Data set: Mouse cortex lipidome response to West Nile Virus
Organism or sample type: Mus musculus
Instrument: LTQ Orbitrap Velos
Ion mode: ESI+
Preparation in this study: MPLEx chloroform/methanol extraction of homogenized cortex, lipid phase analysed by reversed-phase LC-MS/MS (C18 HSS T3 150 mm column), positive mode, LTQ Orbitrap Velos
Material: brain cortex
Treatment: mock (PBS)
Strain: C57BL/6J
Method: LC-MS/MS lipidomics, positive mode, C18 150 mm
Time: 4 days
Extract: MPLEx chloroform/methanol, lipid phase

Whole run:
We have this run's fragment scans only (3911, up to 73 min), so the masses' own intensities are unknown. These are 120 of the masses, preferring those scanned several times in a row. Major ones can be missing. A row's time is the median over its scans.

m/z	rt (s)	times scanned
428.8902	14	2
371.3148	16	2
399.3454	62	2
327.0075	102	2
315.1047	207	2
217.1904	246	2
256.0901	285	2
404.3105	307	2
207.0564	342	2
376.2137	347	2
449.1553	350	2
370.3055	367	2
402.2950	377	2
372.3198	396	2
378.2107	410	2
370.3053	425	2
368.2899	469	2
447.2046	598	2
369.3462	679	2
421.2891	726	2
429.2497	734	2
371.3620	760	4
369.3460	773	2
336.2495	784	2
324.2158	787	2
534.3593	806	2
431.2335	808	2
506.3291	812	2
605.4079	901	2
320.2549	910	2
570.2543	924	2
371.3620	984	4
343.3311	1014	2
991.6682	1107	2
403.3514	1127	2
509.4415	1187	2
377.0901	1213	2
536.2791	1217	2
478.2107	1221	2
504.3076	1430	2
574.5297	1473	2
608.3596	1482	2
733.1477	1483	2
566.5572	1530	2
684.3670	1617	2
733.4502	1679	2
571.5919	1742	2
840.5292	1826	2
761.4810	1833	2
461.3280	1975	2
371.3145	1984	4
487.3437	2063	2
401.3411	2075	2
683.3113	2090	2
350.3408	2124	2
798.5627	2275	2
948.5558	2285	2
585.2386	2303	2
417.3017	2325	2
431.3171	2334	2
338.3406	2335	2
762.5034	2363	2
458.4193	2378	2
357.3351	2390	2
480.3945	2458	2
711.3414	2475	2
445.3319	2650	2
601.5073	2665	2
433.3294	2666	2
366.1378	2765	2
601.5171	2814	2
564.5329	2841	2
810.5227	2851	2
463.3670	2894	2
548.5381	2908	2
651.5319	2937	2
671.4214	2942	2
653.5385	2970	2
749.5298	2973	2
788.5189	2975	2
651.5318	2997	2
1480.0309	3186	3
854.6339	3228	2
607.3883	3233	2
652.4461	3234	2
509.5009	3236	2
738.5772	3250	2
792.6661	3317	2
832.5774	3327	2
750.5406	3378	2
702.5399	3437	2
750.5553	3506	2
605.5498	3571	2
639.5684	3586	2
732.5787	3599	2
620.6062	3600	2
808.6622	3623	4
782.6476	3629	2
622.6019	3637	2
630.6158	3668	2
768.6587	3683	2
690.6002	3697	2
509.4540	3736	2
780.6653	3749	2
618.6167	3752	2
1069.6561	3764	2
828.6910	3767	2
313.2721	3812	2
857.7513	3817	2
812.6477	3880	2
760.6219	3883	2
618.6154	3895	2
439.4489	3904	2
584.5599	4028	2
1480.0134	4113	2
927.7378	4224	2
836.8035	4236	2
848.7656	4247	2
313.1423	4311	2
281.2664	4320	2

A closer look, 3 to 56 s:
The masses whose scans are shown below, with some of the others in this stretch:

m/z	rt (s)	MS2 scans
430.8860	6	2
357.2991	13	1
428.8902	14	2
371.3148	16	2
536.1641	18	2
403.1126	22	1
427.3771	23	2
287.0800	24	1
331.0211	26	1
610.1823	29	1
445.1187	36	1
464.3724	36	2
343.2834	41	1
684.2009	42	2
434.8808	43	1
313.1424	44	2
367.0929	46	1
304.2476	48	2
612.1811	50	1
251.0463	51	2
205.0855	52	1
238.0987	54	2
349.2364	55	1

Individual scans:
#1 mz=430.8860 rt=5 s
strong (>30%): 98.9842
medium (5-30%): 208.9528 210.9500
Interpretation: Reads as inorganic or metal-containing ion. (p = 0.80)

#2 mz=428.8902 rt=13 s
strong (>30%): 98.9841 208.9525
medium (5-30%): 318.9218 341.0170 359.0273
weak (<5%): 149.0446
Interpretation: Likely Tris(1,3-dichloro-2-propyl) phosphate, O=P(OC(CCl)CCl)(OC(CCl)CCl)OC(CCl)CCl or a close isomer (C9H15Cl6O4P, [M+H]+). (p = 0.77). Likely class: Organic phosphoric acids and derivatives.
Candidates for C9H15Cl6O4P [M+H]+, with the chance of each:
Tris(1,3-dichloro-2-propyl) phosphate, O=P(OC(CCl)CCl)(OC(CCl)CCl)OC(CCl)CCl: 40%
other: 60%
Peak formulas, by exact mass:
208.9525 C3H8Cl2O4P+

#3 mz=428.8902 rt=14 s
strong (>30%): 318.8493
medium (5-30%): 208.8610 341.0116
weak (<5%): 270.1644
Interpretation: Reads as inorganic or metal-containing ion. (p = 0.80)

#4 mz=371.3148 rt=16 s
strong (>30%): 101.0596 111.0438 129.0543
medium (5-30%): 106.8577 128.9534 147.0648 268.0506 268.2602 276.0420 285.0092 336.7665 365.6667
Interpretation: Ion C22H43O4+, likely [M+H]+ of C22H42O4; structure open. (p = 0.97).
Peak formulas, by exact mass:
101.0596 C5H9O2+
111.0438 C6H7O2+
129.0543 C6H9O3+
147.0648 C6H11O4+

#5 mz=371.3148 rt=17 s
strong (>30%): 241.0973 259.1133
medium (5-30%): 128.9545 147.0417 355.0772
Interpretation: Composition C22H43O4+; not identified further. This scan alone may not settle the call. Much of the strong signal is not assigned to this ion.

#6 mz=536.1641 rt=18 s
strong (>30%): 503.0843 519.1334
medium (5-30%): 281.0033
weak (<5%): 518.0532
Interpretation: Reads as siloxane background ion. This scan alone may not settle the call. (p = 0.93)

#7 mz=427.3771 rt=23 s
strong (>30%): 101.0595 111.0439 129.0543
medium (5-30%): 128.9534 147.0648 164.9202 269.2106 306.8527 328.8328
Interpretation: Ion C26H51O4+, likely [M+H]+ of C26H50O4; structure open. (p = 0.98).
Candidates for C26H50O4 [M+H]+, with the chance of each:
bis(8-methylnonyl) hexanedioate, CC(C)CCCCCCCOC(=O)CCCCC(=O)OCCCCCCCC(C)C: 21%
didecyl hexanedioate, CCCCCCCCCCOC(=O)CCCCC(=O)OCCCCCCCCCC: 8%
bis(5-methyl-2-propan-2-ylhexyl) hexanedioate, CC(C)CCC(COC(=O)CCCCC(=O)OCC(CCC(C)C)C(C)C)C(C)C: 3%
other: 68%
Peak formulas, by exact mass:
101.0595 C5H9O2+
111.0439 C6H7O2+
129.0543 C6H9O3+
147.0648 C6H11O4+
269.2106 C16H29O3+

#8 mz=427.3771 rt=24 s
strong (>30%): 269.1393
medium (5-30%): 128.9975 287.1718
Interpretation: Composition C26H51O4+; not identified further. This scan alone may not settle the call. Much of the strong signal is not assigned to this ion.

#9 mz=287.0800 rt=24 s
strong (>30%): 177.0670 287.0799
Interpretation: Ion formula probably C9H21O6P2+. (p = 0.67).
Candidates for C9H20O6P2 [M+H]+, with the chance of each:
CCC1(COP(C)(=O)OC)COP(C)(=O)OC1: 29%
other: 71%
Peak formulas, by exact mass:
177.0670 C7H14O3P+
287.0799 C9H21O6P2+ (precursor)

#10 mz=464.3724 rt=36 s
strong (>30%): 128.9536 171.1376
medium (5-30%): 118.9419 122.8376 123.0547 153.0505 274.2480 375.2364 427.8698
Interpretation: Ion C28H50NO4+, likely [M+NH4]+ of C28H46O4; structure open. Much of the strong signal is not assigned to this ion.

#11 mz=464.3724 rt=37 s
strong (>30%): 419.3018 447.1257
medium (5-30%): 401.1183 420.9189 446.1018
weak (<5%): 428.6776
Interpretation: Ion formula probably C28H50NO4+.

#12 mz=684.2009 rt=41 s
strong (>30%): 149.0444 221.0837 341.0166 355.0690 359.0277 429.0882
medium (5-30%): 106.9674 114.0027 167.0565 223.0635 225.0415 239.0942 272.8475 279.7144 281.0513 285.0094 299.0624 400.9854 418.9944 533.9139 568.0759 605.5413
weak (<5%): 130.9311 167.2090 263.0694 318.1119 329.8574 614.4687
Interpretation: Reads as siloxane background ion. (p = 0.95)

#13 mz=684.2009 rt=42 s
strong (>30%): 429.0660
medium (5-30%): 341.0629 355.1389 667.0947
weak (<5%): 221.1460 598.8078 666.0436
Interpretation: Reads as siloxane background ion. This scan alone may not settle the call. (p = 0.93)

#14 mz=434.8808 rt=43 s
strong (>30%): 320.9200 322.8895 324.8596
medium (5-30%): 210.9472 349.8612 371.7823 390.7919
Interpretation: Reads as inorganic or metal-containing ion. (p = 0.80)

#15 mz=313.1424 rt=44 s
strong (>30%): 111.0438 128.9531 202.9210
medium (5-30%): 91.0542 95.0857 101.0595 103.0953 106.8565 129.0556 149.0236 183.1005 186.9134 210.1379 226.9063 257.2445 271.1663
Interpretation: Ion formula probably C19H21O4+. The call may need more than this one scan.

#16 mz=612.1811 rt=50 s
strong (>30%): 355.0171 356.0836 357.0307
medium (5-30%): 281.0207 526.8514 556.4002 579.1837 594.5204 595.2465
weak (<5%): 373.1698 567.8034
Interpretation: Formula candidates: C27H35NO13P+ 0.09.

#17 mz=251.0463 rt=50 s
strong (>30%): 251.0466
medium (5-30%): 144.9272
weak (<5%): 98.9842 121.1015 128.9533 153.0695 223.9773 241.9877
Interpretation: Reads as inorganic or metal-containing ion. (p = 0.80)

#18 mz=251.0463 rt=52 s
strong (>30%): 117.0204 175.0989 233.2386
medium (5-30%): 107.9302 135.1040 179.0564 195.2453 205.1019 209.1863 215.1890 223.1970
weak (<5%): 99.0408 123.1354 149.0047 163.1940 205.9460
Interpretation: Reads as inorganic or metal-containing ion. This scan alone may not settle the call. (p = 0.78)

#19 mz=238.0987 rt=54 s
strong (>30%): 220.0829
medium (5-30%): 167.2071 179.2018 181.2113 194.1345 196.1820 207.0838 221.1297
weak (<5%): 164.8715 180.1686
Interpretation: Composition C13H17ClNO+; not identified further. This scan alone may not settle the call. Much of the strong signal is not assigned to this ion.

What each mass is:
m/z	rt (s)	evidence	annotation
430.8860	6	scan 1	probably an inorganic or metal-containing ion
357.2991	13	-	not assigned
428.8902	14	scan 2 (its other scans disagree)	likely Tris(1,3-dichloro-2-propyl) phosphate or an isomer, C9H15Cl6O4P [M+H]+, usually a lab contaminant
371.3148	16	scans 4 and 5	probably C22H42O4 [M+H]+
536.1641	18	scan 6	probably a siloxane background ion
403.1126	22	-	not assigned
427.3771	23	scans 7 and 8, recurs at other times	probably C26H50O4 [M+H]+ (perhaps background, or a peak's tail)
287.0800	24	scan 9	tentatively C9H21O6P2+
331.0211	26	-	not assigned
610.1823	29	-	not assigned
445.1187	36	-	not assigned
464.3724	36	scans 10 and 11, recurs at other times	probably C28H46O4 [M+NH4]+ (the spectrum may be mixed) (perhaps background, or a peak's tail)
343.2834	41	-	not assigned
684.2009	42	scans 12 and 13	probably a siloxane background ion
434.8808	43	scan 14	probably an inorganic or metal-containing ion
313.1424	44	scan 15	tentatively C19H21O4+
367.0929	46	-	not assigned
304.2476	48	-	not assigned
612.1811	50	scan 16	not assigned
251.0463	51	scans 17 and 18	probably an inorganic or metal-containing ion
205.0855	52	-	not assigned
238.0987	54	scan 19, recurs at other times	probably C13H17ClNO+ (the spectrum may be mixed) (perhaps background, or a peak's tail)
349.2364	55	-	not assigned